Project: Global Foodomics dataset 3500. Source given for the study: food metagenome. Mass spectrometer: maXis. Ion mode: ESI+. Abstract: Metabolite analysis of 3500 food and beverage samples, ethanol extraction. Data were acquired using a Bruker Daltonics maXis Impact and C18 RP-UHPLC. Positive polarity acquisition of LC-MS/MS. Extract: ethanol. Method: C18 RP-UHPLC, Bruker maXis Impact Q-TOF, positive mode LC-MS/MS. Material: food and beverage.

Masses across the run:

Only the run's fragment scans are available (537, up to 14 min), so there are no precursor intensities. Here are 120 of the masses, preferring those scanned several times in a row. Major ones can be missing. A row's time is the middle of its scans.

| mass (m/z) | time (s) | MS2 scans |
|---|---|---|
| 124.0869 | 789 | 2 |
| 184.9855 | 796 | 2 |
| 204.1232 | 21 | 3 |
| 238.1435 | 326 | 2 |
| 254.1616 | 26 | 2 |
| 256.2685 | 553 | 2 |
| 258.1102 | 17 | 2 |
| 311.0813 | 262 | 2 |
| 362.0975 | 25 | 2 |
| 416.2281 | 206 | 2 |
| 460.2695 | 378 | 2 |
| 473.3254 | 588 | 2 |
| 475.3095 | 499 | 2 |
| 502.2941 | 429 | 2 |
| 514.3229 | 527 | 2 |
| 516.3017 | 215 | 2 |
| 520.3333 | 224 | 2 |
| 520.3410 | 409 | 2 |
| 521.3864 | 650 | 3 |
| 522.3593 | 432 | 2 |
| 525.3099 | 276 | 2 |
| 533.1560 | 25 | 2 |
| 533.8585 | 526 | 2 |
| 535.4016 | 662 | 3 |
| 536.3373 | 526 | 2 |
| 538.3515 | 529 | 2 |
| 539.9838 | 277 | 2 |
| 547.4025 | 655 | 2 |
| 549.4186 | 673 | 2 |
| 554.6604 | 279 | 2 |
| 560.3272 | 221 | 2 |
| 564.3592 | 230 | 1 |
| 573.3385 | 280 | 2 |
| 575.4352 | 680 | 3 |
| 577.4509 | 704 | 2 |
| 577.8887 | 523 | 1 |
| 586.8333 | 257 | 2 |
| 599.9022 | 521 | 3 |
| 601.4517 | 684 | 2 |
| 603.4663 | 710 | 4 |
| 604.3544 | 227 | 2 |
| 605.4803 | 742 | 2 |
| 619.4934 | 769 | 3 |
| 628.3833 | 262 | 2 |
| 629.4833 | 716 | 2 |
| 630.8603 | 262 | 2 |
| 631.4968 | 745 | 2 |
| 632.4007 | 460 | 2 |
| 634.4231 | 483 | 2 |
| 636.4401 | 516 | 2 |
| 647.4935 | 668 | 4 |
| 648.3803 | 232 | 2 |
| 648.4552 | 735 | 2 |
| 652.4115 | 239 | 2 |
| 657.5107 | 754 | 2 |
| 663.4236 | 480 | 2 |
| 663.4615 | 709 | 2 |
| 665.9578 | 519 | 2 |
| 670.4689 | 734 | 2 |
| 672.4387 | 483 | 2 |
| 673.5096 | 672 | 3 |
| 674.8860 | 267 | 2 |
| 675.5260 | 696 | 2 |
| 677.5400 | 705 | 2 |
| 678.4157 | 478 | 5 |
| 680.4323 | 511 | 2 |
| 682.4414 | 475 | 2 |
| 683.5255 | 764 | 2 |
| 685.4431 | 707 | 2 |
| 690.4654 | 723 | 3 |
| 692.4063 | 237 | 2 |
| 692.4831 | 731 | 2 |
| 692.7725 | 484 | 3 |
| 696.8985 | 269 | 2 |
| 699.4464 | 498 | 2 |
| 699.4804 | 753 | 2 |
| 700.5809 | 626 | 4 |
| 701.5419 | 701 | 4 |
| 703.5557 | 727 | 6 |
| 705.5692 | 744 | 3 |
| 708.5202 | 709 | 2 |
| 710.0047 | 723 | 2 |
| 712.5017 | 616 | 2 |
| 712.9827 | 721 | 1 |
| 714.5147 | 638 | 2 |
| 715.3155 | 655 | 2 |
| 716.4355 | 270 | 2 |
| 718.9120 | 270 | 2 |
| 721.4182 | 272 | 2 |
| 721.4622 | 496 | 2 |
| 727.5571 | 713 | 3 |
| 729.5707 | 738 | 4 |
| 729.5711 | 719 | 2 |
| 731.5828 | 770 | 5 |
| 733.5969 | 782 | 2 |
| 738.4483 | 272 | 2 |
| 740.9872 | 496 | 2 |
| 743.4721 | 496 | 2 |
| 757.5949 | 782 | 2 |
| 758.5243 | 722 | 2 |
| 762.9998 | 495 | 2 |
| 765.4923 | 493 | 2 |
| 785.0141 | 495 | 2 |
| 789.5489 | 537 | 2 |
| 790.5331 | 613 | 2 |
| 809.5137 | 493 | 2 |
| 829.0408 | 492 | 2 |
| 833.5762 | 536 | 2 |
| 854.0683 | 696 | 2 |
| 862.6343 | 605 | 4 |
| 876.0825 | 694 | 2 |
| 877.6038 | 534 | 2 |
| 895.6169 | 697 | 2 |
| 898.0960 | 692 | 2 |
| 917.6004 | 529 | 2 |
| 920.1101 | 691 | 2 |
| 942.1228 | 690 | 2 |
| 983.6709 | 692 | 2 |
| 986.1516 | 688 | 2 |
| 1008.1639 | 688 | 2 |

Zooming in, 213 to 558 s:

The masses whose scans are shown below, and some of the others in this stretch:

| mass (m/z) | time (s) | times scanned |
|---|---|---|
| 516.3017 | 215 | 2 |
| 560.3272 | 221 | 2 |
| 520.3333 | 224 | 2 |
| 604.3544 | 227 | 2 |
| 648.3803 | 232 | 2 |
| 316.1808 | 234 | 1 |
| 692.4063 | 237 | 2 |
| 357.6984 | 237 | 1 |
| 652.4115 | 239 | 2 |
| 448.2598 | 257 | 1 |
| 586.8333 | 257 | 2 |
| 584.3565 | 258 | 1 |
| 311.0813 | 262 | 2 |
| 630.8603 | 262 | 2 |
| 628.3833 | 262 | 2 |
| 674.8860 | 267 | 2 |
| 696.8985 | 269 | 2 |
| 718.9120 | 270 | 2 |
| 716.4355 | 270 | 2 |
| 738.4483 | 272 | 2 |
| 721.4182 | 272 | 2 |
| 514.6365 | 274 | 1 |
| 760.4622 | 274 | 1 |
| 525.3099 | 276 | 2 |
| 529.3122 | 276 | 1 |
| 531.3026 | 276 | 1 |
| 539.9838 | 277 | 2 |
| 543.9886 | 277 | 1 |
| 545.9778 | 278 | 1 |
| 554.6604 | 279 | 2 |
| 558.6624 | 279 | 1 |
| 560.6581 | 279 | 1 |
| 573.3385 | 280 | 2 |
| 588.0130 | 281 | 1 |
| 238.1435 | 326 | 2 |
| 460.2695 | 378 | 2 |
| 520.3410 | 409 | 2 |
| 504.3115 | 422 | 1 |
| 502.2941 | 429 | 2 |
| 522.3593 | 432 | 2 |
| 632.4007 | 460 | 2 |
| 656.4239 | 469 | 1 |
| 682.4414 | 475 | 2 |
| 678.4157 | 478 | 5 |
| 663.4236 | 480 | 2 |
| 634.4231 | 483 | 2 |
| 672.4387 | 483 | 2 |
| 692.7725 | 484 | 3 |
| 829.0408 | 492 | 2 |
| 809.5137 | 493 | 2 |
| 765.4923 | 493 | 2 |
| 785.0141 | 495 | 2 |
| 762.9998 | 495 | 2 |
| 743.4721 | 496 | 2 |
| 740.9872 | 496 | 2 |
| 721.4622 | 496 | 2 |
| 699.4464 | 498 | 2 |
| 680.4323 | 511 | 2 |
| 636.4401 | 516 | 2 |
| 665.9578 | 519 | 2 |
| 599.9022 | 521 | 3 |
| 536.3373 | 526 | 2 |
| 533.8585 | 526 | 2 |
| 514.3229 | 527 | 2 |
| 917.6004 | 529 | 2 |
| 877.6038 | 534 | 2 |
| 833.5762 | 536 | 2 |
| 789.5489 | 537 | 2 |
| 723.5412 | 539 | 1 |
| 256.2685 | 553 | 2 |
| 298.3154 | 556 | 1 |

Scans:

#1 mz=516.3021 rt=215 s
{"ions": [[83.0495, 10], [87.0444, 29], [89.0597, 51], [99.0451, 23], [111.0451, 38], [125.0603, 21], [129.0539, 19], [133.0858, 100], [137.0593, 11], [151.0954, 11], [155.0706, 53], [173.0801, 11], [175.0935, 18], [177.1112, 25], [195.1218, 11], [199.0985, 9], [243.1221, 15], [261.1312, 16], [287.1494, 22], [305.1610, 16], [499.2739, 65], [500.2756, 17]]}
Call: Likely formula C23H41N5O8 ([M+H]+, ion C23H42N5O8+). A better scan would help confirm this.
Fragment ions:
  305.1610: C14H25O7+
  287.1494: C14H23O6+
  199.0985: C11H11N4+
  155.0706: C8H11O3+
  137.0593: C8H9O2+
  125.0603: C7H9O2+
  111.0451: C6H7O2+
  99.0451: C5H7O2+
  89.0597: C4H9O2+
  87.0444: C4H7O2+
  83.0495: C5H7O+

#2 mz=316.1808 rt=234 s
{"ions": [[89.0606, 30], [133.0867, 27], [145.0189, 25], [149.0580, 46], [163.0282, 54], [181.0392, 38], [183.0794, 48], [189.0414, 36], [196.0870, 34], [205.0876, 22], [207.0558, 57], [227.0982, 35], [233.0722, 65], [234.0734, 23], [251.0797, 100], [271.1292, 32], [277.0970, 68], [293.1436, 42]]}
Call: Likely calcium adduct ion: CaC15H29N2ONa+.

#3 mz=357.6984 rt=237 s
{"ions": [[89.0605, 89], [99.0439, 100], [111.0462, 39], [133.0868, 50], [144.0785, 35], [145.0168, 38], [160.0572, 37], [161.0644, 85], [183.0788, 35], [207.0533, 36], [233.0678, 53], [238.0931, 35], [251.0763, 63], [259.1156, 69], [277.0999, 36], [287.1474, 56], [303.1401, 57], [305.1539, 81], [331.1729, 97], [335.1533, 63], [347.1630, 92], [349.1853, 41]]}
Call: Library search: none. No formula scored well. Small ions: 89.0605 C4H9O2+. Often a marker: 89.0605 (polyethylene glycol unit); isomers are possible.

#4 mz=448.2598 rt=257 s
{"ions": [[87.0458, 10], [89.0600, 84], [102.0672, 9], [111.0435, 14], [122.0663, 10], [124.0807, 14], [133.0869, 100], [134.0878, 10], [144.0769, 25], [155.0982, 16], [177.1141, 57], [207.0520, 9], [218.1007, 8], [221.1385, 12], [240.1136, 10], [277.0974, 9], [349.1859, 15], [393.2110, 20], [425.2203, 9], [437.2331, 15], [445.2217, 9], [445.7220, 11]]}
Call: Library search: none. No formula scored well. Small ions: 144.0769 C5H10N3O2+, 89.0600 C4H9O2+. Often a marker: 89.0600 (polyethylene glycol unit); isomers are possible.

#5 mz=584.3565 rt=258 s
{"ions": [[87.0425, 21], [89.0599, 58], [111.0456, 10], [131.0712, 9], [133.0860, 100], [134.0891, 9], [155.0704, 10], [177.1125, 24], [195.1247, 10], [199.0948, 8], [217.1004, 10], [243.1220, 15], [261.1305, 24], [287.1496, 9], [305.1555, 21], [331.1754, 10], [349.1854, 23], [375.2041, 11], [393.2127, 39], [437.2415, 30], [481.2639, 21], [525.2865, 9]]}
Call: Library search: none. No formula scored well. Small ions: 155.0704 C8H11O3+, 131.0712 C6H11O3+, 89.0599 C4H9O2+. Often a marker: 89.0599 (polyethylene glycol unit); isomers are possible.

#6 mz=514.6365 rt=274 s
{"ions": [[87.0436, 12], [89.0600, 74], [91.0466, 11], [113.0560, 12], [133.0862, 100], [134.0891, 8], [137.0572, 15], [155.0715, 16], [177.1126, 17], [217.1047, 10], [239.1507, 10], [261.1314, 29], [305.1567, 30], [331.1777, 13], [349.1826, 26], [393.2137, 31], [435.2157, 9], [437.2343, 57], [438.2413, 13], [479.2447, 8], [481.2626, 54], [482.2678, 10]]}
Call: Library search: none. No formula scored well. Small ions: 89.0600 C4H9O2+, 87.0436 C4H7O2+. Often a marker: 89.0600 (polyethylene glycol unit); isomers are possible.

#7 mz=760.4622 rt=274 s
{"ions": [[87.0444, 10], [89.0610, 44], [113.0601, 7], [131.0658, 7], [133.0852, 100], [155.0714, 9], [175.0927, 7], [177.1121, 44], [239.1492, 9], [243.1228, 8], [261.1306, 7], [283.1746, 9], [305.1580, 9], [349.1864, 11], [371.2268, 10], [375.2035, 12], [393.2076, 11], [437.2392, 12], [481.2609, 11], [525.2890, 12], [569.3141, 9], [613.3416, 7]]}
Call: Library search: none. No formula scored well. Small ions: 113.0601 C6H9O2+, 87.0444 C4H7O2+.

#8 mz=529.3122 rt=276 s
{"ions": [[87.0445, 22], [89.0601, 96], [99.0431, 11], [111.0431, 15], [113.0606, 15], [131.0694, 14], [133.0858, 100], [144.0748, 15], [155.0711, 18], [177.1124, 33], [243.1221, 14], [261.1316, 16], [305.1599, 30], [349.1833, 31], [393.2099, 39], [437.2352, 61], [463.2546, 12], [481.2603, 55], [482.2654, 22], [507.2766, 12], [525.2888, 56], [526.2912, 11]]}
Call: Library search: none. No formula scored well. Small ions: 155.0711 C8H11O3+, 113.0606 C6H9O2+, 89.0601 C4H9O2+, 87.0445 C4H7O2+. Often a marker: 89.0601 (polyethylene glycol unit); isomers are possible.

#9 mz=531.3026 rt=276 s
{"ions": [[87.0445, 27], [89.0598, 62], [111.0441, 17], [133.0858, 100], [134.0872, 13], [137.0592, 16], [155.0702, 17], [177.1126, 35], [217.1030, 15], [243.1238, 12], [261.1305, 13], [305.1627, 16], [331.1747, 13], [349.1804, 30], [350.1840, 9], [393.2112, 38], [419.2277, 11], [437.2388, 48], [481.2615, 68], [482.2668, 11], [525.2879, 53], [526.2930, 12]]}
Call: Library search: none. No formula scored well. Small ions: 111.0441 C6H7O2+, 89.0598 C4H9O2+, 87.0445 C4H7O2+. Often a marker: 89.0598 (polyethylene glycol unit); isomers are possible.

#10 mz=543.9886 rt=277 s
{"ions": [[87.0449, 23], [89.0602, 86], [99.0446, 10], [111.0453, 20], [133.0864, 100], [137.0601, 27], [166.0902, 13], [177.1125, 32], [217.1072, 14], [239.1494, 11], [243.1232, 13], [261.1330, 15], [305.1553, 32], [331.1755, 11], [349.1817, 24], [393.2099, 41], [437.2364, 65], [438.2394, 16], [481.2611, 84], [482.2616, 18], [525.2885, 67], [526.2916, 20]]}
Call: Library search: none. No formula scored well. Small ions: 99.0446 C5H7O2+, 89.0602 C4H9O2+, 87.0449 C4H7O2+. Often a marker: 89.0602 (polyethylene glycol unit); isomers are possible.

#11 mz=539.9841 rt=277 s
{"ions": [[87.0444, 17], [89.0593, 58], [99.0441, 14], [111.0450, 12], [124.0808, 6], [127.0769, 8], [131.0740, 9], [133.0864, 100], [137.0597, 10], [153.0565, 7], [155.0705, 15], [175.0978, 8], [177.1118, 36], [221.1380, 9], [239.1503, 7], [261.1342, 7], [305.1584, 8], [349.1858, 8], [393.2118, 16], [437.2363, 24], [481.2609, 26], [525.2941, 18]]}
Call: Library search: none. No formula scored well. Small ions: 155.0705 C8H11O3+, 111.0450 C6H7O2+, 99.0441 C5H7O2+, 89.0593 C4H9O2+, 87.0444 C4H7O2+. Often a marker: 89.0593 (polyethylene glycol unit); isomers are possible.

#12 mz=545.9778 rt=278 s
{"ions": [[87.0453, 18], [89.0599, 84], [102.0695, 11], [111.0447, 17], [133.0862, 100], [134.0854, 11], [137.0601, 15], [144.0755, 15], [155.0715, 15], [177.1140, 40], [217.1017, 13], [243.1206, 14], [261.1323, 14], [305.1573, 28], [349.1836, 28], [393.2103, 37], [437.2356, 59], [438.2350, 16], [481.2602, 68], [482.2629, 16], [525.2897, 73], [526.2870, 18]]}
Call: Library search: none. No formula scored well. Small ions: 111.0447 C6H7O2+, 89.0599 C4H9O2+. Often a marker: 89.0599 (polyethylene glycol unit); isomers are possible.

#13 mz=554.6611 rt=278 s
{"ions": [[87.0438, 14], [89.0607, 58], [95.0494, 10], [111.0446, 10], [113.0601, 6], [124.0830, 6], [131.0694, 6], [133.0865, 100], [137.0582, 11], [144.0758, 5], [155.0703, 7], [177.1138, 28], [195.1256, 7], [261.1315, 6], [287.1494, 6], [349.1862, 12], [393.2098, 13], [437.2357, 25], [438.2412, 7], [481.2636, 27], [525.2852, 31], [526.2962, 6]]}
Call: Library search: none. No formula scored well. Small ions: 113.0601 C6H9O2+, 111.0446 C6H7O2+, 95.0494 C6H7O+, 87.0438 C4H7O2+.

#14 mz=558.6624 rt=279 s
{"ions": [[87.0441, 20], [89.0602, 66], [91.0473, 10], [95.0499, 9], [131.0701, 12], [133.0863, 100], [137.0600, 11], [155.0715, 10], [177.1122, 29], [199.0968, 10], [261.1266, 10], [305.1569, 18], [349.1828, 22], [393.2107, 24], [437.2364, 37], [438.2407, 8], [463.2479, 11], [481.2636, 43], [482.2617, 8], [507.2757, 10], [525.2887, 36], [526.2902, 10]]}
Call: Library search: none. No formula scored well. Small ions: 95.0499 C6H7O+, 89.0602 C4H9O2+, 87.0441 C4H7O2+. Often a marker: 89.0602 (polyethylene glycol unit); isomers are possible.

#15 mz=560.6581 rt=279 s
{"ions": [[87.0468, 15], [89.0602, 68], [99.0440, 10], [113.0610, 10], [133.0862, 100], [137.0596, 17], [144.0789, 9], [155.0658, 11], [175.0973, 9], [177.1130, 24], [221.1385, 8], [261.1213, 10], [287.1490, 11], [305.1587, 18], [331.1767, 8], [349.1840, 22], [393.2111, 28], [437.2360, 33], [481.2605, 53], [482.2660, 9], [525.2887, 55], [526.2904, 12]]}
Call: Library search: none. No formula scored well. Small ions: 89.0602 C4H9O2+. Often a marker: 89.0602 (polyethylene glycol unit); isomers are possible.

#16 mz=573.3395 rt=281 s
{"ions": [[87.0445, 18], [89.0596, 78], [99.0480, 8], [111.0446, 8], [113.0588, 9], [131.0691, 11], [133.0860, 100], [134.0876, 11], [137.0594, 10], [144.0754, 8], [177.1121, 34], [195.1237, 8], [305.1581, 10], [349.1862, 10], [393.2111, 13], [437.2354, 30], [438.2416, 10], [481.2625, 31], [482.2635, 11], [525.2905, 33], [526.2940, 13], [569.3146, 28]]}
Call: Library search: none. No formula scored well. Small ions: 111.0446 C6H7O2+, 89.0596 C4H9O2+, 87.0445 C4H7O2+. Often a marker: 89.0596 (polyethylene glycol unit); isomers are possible.

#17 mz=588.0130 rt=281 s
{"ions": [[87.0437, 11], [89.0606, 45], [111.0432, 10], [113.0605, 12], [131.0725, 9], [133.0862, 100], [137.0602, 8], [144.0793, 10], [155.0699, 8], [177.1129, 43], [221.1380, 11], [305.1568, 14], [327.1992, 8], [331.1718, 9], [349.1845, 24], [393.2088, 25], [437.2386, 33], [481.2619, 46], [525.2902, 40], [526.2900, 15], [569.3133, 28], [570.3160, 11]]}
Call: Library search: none. No formula scored well. Small ions: 113.0605 C6H9O2+, 89.0606 C4H9O2+, 87.0437 C4H7O2+. Often a marker: 89.0606 (polyethylene glycol unit); isomers are possible.

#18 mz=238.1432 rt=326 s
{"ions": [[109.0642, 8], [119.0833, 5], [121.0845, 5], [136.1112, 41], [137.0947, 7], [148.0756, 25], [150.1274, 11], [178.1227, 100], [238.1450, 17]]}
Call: Likely formula C13H19NO3 ([M+H]+, ion C13H20NO3+).
Fragment ions:
  238.1450: precursor
  178.1227: C11H16NO+ (C2H4O2 lost)
  150.1274: C10H16N+ (C3H4O3 lost)
  148.0756: C9H10NO+ (C4H10O2 lost)
  109.0642: C7H9O+

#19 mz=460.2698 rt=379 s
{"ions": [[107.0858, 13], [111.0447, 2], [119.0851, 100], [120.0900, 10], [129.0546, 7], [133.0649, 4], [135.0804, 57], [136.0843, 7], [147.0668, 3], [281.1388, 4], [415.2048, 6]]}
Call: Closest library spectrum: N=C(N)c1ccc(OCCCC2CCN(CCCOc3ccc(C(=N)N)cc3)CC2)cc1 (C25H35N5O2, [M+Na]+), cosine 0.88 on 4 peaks; too weak to name it. No formula scored well. Small ions: 119.0851 C9H11+, 107.0858 C8H11+.

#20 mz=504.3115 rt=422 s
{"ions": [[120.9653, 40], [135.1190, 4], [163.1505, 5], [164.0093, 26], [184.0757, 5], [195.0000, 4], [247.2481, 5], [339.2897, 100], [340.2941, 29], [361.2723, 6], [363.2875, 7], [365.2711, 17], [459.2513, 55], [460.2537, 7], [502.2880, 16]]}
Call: Best ion formula, uncertain: C25H47NO7P+. A better scan would help confirm this.
Fragment ions:
  459.2513: C23H40O7P+ (C2H7N lost)
  339.2897: C21H39O3+
  184.0757: C12H10NO+

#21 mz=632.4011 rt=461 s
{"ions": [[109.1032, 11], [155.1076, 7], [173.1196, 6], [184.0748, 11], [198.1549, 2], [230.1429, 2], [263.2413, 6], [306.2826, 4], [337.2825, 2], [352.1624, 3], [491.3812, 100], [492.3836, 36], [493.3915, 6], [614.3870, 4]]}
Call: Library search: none. No formula scored well. Mass differences fit C2H8NO4P to 491.3812. Small ions: 155.1076 C9H15O2+.

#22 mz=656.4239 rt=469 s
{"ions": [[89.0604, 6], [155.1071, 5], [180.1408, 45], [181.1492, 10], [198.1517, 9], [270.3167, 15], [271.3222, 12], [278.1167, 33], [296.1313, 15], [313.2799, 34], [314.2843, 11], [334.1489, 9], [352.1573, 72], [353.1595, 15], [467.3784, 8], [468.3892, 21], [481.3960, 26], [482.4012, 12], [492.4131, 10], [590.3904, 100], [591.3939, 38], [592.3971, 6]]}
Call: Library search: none. No formula scored well. Small ions: 155.1071 C9H15O2+, 89.0604 C4H9O2+.

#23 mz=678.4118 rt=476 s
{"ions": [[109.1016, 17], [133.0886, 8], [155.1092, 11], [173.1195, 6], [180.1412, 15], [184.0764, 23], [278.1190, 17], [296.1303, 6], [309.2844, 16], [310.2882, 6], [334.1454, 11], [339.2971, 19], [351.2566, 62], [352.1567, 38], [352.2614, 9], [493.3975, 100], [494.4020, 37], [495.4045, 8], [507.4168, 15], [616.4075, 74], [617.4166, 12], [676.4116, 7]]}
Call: Best ion formula, uncertain: C35H62NNaO8P+. This ion alone may not settle the call.
Fragment ions:
  351.2566: C24H33NO+•
  334.1454: C21H20NO3+
  278.1190: C18H16NO2+
  184.0764: C12H10NO+
  109.1016: C8H13+

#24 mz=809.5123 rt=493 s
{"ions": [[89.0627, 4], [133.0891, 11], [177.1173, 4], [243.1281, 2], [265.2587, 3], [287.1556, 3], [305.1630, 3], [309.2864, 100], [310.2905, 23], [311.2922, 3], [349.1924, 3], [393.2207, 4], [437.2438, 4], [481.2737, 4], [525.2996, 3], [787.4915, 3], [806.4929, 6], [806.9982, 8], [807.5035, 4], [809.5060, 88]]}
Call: Best ion formula, uncertain: C46H75NaO8P+. This ion alone may not settle the call.

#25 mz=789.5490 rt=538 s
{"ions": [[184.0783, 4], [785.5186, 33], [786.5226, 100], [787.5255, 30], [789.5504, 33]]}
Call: Best ion formula, uncertain: C42H79NO10P+. The selected precursor is its M+1 isotope peak.

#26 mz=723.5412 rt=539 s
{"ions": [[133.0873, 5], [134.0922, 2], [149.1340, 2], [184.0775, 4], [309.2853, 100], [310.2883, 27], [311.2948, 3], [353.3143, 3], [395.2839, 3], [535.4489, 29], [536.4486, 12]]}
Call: Ion formula C39H77N2NaO6P+; adduct and structure open. A better scan would help confirm this.

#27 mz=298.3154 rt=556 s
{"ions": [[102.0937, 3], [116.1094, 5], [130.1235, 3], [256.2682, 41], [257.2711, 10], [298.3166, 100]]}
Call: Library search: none. No formula scored well. Mass differences fit C3H6 to 256.2682.

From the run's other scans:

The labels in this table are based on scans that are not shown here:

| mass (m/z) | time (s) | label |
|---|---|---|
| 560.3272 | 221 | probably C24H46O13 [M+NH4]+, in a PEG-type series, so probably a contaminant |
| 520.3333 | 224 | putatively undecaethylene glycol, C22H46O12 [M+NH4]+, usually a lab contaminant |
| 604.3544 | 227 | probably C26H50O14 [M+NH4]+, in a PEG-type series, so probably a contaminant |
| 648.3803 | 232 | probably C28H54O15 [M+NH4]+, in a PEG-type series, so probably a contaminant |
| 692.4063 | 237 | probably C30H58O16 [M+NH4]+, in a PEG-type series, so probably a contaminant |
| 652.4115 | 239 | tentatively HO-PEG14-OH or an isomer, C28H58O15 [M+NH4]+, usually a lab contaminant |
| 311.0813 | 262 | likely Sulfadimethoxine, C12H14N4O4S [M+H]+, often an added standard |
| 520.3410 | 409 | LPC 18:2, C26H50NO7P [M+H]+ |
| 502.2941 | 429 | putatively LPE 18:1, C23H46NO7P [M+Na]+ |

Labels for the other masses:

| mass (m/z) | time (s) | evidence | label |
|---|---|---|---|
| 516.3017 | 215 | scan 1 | probably C23H41N5O8 [M+H]+ |
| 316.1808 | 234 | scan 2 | probably a calcium adduct ion |
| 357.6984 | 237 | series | likely a PEG-type polymer or detergent, in a series 44.026 Da apart in neutral mass |
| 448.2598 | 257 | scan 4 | unknown |
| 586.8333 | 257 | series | likely a PEG-type polymer or detergent, in a series 44.026 Da apart in neutral mass |
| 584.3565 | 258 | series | likely a PEG-type polymer or detergent, in a series 44.026 Da apart in neutral mass |
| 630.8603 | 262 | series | likely a PEG-type polymer or detergent, in a series 44.026 Da apart in neutral mass |
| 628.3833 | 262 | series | likely a PEG-type polymer or detergent, in a series 44.026 Da apart in neutral mass |
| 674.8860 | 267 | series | likely a PEG-type polymer or detergent, in a series 44.026 Da apart in neutral mass |
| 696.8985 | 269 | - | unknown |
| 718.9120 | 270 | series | likely a PEG-type polymer or detergent, in a series 44.026 Da apart in neutral mass |
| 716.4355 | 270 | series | likely a PEG-type polymer or detergent, in a series 44.026 Da apart in neutral mass |
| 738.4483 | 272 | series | likely a PEG-type polymer or detergent, in a series 44.026 Da apart in neutral mass |
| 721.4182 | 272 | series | likely a PEG-type polymer or detergent, in a series 44.026 Da apart in neutral mass |
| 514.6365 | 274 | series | likely a PEG-type polymer or detergent, in a series 44.026 Da apart in neutral mass |
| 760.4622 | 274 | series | likely a PEG-type polymer or detergent, in a series 44.026 Da apart in neutral mass |
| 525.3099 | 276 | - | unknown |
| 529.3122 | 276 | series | likely a PEG-type polymer or detergent, in a series 44.026 Da apart in neutral mass |
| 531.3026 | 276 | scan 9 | unknown |
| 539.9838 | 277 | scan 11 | unknown |
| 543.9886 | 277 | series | likely a PEG-type polymer or detergent, in a series 44.026 Da apart in neutral mass |
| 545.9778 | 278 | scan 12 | unknown |
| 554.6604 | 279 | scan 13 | unknown |
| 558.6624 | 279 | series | likely a PEG-type polymer or detergent, in a series 44.026 Da apart in neutral mass |
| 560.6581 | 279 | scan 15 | unknown |
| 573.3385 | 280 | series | likely a PEG-type polymer or detergent, in a series 44.026 Da apart in neutral mass |
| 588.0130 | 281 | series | likely a PEG-type polymer or detergent, in a series 44.026 Da apart in neutral mass |
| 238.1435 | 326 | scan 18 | probably C13H19NO3 [M+H]+ |
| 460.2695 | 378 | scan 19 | unknown |
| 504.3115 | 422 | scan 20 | tentatively C25H47NO7P+ |
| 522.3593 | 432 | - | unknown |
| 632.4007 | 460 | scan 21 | unknown |
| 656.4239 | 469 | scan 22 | unknown |
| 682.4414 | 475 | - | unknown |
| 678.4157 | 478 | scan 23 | tentatively C35H62NNaO8P+ |
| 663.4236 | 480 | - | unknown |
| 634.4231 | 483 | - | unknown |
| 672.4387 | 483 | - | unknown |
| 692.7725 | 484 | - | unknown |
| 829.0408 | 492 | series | likely a PEG-type polymer or detergent, in a series 44.026 Da apart in neutral mass |
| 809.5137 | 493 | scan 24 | tentatively C46H75NaO8P+ |
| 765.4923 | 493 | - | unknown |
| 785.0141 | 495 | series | likely a PEG-type polymer or detergent, in a series 44.026 Da apart in neutral mass |
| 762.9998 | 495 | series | likely a PEG-type polymer or detergent, in a series 44.026 Da apart in neutral mass |
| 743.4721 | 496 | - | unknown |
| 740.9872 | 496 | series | likely a PEG-type polymer or detergent, in a series 44.026 Da apart in neutral mass |
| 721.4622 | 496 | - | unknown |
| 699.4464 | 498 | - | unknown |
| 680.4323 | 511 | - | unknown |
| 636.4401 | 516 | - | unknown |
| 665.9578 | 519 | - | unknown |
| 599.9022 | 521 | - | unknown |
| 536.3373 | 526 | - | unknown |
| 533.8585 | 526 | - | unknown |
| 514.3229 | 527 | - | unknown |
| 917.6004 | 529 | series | likely a PEG-type polymer or detergent, in a series 44.026 Da apart in neutral mass |
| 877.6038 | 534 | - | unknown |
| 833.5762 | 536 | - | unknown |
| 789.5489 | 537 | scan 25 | perhaps an isotope peak of C42H79NO10P+ |
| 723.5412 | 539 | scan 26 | probably C39H77N2NaO6P+ |
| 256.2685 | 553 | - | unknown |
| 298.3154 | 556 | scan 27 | unknown |